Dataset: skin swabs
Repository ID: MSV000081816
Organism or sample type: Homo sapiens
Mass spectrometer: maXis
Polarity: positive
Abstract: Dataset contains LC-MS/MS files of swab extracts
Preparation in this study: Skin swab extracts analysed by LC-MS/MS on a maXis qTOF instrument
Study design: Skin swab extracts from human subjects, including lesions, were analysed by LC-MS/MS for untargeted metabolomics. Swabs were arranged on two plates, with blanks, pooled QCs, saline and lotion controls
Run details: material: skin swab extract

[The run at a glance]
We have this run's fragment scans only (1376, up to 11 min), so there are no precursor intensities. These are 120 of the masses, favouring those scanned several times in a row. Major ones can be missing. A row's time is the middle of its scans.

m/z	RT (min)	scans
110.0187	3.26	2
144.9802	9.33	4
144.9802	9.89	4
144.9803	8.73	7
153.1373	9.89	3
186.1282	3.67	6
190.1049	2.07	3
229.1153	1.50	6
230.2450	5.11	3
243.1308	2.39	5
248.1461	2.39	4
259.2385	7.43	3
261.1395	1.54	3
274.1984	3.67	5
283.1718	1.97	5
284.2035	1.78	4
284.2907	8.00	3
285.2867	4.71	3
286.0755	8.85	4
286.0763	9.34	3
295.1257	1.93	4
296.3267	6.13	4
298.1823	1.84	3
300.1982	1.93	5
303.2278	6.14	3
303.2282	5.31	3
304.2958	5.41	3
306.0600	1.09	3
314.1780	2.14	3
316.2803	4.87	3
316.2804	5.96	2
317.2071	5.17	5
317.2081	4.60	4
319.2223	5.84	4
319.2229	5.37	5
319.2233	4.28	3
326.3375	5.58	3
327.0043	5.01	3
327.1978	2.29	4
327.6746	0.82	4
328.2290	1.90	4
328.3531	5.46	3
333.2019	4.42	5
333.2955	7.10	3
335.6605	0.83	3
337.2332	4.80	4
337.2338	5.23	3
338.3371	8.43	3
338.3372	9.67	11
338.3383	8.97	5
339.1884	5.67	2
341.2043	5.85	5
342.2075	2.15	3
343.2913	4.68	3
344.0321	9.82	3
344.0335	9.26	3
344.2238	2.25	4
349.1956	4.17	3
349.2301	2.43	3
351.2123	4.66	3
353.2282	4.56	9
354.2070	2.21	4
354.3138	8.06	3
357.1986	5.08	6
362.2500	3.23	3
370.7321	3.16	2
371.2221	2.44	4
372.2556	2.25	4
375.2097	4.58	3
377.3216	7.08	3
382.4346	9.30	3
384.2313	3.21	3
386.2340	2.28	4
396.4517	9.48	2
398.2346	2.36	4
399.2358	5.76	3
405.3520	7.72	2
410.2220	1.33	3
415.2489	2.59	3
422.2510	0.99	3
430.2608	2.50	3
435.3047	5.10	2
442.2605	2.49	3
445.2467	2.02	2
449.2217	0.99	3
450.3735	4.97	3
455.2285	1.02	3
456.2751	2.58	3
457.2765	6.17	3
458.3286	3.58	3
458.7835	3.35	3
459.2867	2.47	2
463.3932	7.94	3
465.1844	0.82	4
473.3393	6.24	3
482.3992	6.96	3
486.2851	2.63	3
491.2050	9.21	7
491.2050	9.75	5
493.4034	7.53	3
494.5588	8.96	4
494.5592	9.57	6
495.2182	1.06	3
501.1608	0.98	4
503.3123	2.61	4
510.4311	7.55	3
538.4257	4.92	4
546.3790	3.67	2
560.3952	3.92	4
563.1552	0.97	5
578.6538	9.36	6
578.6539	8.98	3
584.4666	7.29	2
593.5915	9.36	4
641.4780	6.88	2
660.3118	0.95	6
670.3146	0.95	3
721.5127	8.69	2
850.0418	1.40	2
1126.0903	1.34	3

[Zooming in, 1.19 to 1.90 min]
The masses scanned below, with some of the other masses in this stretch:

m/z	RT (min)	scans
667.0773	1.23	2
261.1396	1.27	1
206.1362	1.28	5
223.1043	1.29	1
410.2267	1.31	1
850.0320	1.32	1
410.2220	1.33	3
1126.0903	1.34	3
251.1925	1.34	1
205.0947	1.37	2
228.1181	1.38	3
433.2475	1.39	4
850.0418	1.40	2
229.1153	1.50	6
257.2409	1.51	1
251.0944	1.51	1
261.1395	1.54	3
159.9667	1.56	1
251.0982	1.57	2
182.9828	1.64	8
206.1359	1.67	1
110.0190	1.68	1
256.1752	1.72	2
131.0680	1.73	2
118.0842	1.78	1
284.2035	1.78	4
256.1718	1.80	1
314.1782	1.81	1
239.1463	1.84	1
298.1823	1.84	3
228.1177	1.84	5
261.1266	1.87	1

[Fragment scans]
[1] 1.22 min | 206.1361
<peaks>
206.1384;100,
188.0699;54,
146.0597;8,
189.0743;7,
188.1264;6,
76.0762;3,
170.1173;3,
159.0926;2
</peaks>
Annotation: Best ion formula, uncertain: C9H20NO4+.

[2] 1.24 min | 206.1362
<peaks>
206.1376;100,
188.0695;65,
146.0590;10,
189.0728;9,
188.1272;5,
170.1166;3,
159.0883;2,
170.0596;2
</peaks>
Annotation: Best ion formula, uncertain: C9H20NO4+.

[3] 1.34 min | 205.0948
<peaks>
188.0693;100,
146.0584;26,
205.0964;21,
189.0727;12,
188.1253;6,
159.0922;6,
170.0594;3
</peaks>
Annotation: [M+H]+ of C11H12N2O2, probably Tryptophan, NC(Cc1c[nH]c2ccccc12)C(=O)O. Likely class: Indoles and derivatives.
Annotated peaks:
  205.0964 = precursor
  188.0693 = C11H10NO2+ (loss of NH3)
  159.0922 = C10H11N2+ tryptophan immonium
  146.0584 = C9H8NO+ (loss of C2H5NO)
Chance of each structure for C11H12N2O2 [M+H]+:
  Tryptophan, NC(Cc1c[nH]c2ccccc12)C(=O)O (84%)
  something else (16%)

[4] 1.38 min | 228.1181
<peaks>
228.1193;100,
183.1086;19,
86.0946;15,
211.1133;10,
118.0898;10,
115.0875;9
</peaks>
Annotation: Best ion formula, uncertain: C9H19NNaO4+. Another ion of the same compound would help confirm this.

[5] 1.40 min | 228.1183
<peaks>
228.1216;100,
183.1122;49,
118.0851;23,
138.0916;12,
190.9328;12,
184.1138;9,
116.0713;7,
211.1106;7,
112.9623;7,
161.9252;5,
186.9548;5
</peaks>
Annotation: Best ion formula, uncertain: C9H19NNaO4+. Another ion of the same compound would help confirm this.

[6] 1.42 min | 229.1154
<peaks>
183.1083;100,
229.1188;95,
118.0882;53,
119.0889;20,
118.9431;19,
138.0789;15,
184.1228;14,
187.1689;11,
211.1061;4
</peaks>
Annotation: Ion formula C10H17N2O4+; adduct and structure open. This scan alone may not settle the call.

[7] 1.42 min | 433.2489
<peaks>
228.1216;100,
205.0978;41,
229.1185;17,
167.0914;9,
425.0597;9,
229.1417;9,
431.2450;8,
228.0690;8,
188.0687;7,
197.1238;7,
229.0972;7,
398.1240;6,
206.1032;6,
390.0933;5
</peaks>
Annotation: [2M+Na]+ of C9H19NO4, probably Dexpanthenol, CC(C)(CO)C(O)C(=O)NCCCO. Another ion of the same compound would help confirm this.
Annotated peaks:
  228.0690 = C6H14NO8+
  197.1238 = C8H18N2NaO2+
  167.0914 = C6H15O5+

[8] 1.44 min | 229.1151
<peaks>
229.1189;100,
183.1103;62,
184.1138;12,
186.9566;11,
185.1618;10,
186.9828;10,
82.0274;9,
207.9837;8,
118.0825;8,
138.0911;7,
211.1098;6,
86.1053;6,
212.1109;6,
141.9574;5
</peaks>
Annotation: Ion formula C10H17N2O4+; adduct and structure open. This scan alone may not settle the call.

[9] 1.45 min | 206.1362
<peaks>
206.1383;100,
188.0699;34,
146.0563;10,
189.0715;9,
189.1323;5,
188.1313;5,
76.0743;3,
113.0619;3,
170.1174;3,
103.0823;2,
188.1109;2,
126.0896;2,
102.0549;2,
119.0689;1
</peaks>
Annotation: Best ion formula, uncertain: C9H20NO4+. This scan alone may not settle the call.

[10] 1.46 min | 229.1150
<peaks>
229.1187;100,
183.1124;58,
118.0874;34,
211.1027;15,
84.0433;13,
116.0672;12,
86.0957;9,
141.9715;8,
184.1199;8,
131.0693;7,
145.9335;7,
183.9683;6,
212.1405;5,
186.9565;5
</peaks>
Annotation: Ion C10H17N2O4+, likely [M+H]+ of C10H16N2O4; structure open. Likely class: Carboxylic acids and derivatives.
Annotated peaks:
  229.1187 = precursor
  183.1124 = C9H15N2O2+ (loss of CH2O2)
  131.0693 = C6H11O3+ (loss of C4H6N2O)
  118.0874 = C5H12NO2+
  86.0957 = C5H12N+
  84.0433 = C4H6NO+
Chance of each structure for C10H16N2O4 [M+H]+:
  Pyroglutamylvaline, CC(C)C(NC(=O)C1CCC(=O)N1)C(=O)O (25%)
  something else (75%)

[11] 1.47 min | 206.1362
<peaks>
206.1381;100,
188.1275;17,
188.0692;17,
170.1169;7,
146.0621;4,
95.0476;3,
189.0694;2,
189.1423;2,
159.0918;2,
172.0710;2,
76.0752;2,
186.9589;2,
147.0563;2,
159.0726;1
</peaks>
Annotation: [M+H]+ of C9H19NO4, probably Dexpanthenol, CC(C)(CO)C(O)C(=O)NCCCO.

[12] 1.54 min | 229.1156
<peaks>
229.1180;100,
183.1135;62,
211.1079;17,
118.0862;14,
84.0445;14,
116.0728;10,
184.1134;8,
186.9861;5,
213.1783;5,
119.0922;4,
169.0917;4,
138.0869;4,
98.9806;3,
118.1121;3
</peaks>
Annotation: Ion C10H17N2O4+, likely [M+H]+ of C10H16N2O4; structure open. Likely class: Carboxylic acids and derivatives. This scan alone may not settle the call.
Annotated peaks:
  229.1180 = precursor
  211.1079 = C10H15N2O3+ (loss of H2O)
  183.1135 = C9H15N2O2+ (loss of CH2O2)
  118.0862 = C5H12NO2+
  84.0445 = C4H6NO+
Chance of each structure for C10H16N2O4 [M+H]+:
  Pyroglutamylvaline, CC(C)C(NC(=O)C1CCC(=O)N1)C(=O)O (26%)
  3-(3,6-dioxo-5-propan-2-ylpiperazin-2-yl)propanoic acid, CC(C)C1NC(=O)C(CCC(=O)O)NC1=O (9%)
  something else (65%)

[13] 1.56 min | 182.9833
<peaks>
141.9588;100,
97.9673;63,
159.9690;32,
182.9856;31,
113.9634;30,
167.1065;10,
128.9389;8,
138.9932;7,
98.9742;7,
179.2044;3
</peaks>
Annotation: Reads as inorganic or metal-containing ion.

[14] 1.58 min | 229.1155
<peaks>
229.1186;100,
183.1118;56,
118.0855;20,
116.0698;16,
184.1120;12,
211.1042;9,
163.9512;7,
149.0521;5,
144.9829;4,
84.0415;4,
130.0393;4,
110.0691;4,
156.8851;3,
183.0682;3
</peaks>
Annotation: Ion C10H17N2O4+, likely [M+H]+ of C10H16N2O4; structure open. Likely class: Carboxylic acids and derivatives. This scan alone may not settle the call.
Annotated peaks:
  229.1186 = precursor
  183.1118 = C9H15N2O2+ (loss of CH2O2)
  118.0855 = C5H12NO2+
  116.0698 = C5H10NO2+
Chance of each structure for C10H16N2O4 [M+H]+:
  Pyroglutamylvaline, CC(C)C(NC(=O)C1CCC(=O)N1)C(=O)O (22%)
  something else (78%)

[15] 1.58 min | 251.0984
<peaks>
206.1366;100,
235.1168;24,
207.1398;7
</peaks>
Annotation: Elutes with scan 10, and together they fit one molecule, C10H16N2O4, as [M+H]+ there and [M+Na]+ here. That would make the ion C10H16N2NaO4+.

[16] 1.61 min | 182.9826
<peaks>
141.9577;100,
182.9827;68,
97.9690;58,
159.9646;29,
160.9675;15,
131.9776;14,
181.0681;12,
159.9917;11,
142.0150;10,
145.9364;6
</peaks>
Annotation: Reads as inorganic or metal-containing ion.

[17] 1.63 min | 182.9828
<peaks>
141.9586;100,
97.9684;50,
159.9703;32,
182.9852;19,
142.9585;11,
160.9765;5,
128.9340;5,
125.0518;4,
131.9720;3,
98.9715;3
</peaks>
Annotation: Reads as inorganic or metal-containing ion.

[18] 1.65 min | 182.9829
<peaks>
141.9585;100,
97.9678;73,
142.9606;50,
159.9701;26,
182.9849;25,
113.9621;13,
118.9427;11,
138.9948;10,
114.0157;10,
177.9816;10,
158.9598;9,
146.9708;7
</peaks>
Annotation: Reads as inorganic or metal-containing ion.

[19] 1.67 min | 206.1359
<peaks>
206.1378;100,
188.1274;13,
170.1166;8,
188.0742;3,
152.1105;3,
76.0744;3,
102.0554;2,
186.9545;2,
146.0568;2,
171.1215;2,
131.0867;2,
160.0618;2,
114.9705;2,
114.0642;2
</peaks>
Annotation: [M+H]+ of C9H19NO4, probably Dexpanthenol, CC(C)(CO)C(O)C(=O)NCCCO. Likely class: Fatty Acyls. This scan alone may not settle the call.
Annotated peaks:
  206.1378 = precursor
  188.1274 = C9H18NO3+ (loss of H2O)
  170.1166 = C9H16NO2+ (loss of 2 H2O)
  102.0554 = C4H8NO2+ (piece *C(=O)NCCCO)
  76.0744 = C3H10NO+
Chance of each structure for C9H19NO4 [M+H]+:
  Dexpanthenol, CC(C)(CO)C(O)C(=O)NCCCO (84%)
  something else (16%)

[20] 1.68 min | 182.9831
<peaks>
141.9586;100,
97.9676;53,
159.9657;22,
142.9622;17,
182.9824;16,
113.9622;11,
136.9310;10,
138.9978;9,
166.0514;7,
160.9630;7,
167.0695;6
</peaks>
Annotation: Reads as inorganic or metal-containing ion.

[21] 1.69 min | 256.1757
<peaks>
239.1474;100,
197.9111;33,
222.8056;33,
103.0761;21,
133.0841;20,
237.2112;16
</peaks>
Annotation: [M+NH4]+ of C10H22O6, probably pentaethylene glycol, OCCOCCOCCOCCOCCO. This scan alone may not settle the call.
Annotated peaks:
  239.1474 = C10H23O6+ (loss of NH3)
  133.0841 = C6H13O3+ (piece *CCOCCOCCO)
  103.0761 = C5H11O2+
Chance of each structure for C10H22O6 [M+NH4]+:
  pentaethylene glycol, OCCOCCOCCOCCOCCO (79%)
  something else (21%)

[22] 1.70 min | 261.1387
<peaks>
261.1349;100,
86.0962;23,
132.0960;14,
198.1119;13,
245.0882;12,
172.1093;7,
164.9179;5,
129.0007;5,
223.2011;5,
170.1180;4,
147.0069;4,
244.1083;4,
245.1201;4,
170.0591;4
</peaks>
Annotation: Ranked ion formulas (unconfirmed): C10H21N4O2S+ 0.09. Neutral losses: C5H7NO3 to 132.0960. Small ions: 86.0962 C5H12N+. Often a marker: 86.0962 (leucine or isoleucine immonium); isomers are possible.

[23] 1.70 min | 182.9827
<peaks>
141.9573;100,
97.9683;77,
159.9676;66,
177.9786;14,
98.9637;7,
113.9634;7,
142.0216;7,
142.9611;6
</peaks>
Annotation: Reads as inorganic or metal-containing ion.

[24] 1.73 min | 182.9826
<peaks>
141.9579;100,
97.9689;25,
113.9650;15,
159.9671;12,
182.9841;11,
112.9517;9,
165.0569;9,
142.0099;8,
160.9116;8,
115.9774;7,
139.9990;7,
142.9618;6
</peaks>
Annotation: Reads as inorganic or metal-containing ion. This scan alone may not settle the call.

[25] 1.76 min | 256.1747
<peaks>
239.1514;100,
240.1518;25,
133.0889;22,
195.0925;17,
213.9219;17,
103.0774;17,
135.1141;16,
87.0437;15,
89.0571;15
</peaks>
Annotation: Best ion formula, uncertain: C10H26NO6+. Another ion of the same compound would help confirm this.
Annotated peaks:
  239.1514 = C10H23O6+ (loss of NH3)
  87.0437 = C4H7O2+

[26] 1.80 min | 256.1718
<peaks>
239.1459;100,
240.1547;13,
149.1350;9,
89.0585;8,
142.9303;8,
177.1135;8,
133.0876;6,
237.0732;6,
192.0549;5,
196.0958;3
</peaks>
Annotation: Ranked ion formulas (unconfirmed): C14H26NOS+ 0.25. Neutral losses: NH3 to 239.1459.

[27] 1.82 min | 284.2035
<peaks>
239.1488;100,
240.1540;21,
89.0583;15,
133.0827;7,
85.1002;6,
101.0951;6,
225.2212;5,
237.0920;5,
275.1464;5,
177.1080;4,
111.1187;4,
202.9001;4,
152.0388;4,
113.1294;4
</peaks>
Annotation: Ion C12H30NO6+, likely [M+NH4]+ of C12H26O6; structure open. Likely class: Organooxygen compounds. This scan alone may not settle the call.
Annotated peaks:
  239.1488 = C10H23O6+ (loss of C2H7N)
  101.0951 = C6H13O+
  89.0583 = C4H9O2+
  85.1002 = C6H13+
Chance of each structure for C12H26O6 [M+NH4]+:
  3,6,9,12,15-Pentaoxaheptadecan-1-ol, CCOCCOCCOCCOCCOCCO (44%)
  something else (56%)

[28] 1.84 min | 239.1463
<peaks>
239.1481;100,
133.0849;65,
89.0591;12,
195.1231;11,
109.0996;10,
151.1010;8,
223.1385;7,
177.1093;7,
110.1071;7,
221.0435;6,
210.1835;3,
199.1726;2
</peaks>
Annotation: [M+H]+ of C10H22O6, probably pentaethylene glycol, OCCOCCOCCOCCOCCO. Likely class: Organooxygen compounds. This scan alone may not settle the call.
Annotated peaks:
  239.1481 = precursor
  195.1231 = C8H19O5+ (loss of C2H4O)
  133.0849 = C6H13O3+ (piece *CCOCCOCCO)
  109.0996 = C8H13+
  89.0591 = C4H9O2+ (piece *CCOCCO)
Chance of each structure for C10H22O6 [M+H]+:
  pentaethylene glycol, OCCOCCOCCOCCOCCO (81%)
  something else (19%)

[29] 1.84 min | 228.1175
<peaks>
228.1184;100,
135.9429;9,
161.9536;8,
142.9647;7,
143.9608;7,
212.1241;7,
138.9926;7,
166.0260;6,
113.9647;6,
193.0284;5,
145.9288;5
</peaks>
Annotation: Ion formula C9H19NNaO4+; adduct and structure open. Another ion of the same compound would help confirm this.

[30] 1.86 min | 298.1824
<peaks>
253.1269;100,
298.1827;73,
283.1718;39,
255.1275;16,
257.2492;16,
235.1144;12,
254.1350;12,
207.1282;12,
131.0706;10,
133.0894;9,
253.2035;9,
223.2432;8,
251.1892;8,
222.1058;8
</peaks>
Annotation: Ranked ion formulas (unconfirmed): C16H28NO2S+ 0.62. Top candidate: [M+H]+ of C16H27NO2S. Assuming C16H28NO2S+: peaks explained: 253.1269 C14H21O2S+, 235.1144 C14H19OS+. Neutral losses: C2H7N to 253.1269.

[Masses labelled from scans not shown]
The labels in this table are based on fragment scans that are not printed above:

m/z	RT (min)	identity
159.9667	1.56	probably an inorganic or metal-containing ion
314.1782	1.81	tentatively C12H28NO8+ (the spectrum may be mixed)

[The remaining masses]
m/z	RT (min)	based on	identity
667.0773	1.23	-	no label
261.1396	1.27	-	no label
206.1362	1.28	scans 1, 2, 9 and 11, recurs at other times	likely Dexpanthenol, C9H19NO4 [M+H]+ (perhaps background, or a peak's tail)
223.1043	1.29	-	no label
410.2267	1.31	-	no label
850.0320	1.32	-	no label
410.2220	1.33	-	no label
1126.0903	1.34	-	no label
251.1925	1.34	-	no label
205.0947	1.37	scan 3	likely Tryptophan, C11H12N2O2 [M+H]+
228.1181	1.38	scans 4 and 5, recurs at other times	tentatively C9H19NNaO4+ (perhaps background, or a peak's tail)
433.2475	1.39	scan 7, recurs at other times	likely Dexpanthenol, C9H19NO4 [2M+Na]+ (perhaps background, or a peak's tail)
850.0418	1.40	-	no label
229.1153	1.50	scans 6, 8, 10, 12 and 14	probably C10H16N2O4 [M+H]+
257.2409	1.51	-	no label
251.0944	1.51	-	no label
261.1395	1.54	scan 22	no label
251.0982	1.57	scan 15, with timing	probably [M+Na]+ of the molecule that gives 229.1153 (C10H16N2O4)
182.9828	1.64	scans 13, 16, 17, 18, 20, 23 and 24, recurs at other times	probably an inorganic or metal-containing ion (perhaps background, or a peak's tail)
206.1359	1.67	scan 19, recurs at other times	likely Dexpanthenol, C9H19NO4 [M+H]+ (perhaps background, or a peak's tail)
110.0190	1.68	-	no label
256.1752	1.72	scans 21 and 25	likely pentaethylene glycol, C10H22O6 [M+NH4]+, usually a lab contaminant
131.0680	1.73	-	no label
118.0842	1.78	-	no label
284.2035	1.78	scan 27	probably C12H26O6 [M+NH4]+
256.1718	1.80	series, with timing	probably [M+NH4]+ of the molecule that gives 239.1463 (likely pentaethylene glycol), usually a lab contaminant
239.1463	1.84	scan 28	likely pentaethylene glycol, C10H22O6 [M+H]+, usually a lab contaminant
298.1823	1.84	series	likely a PEG-type polymer or detergent, in a series with steps of C2H4O
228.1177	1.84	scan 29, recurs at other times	probably C9H19NNaO4+ (perhaps background, or a peak's tail)
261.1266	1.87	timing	probably [M+Na]+ of the molecule that gives 239.1463 (likely pentaethylene glycol), usually a lab contaminant

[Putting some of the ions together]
- At 1.50 min, 2 masses probably come from one molecule, C10H16N2O4: 229.1153 [M+H]+ and 251.0982 [M+Na]+.
- At 1.84 min, 3 masses probably come from one molecule, likely pentaethylene glycol (C10H22O6), usually a lab contaminant: 239.1463 [M+H]+, 261.1266 [M+Na]+ and 256.1718 [M+NH4]+.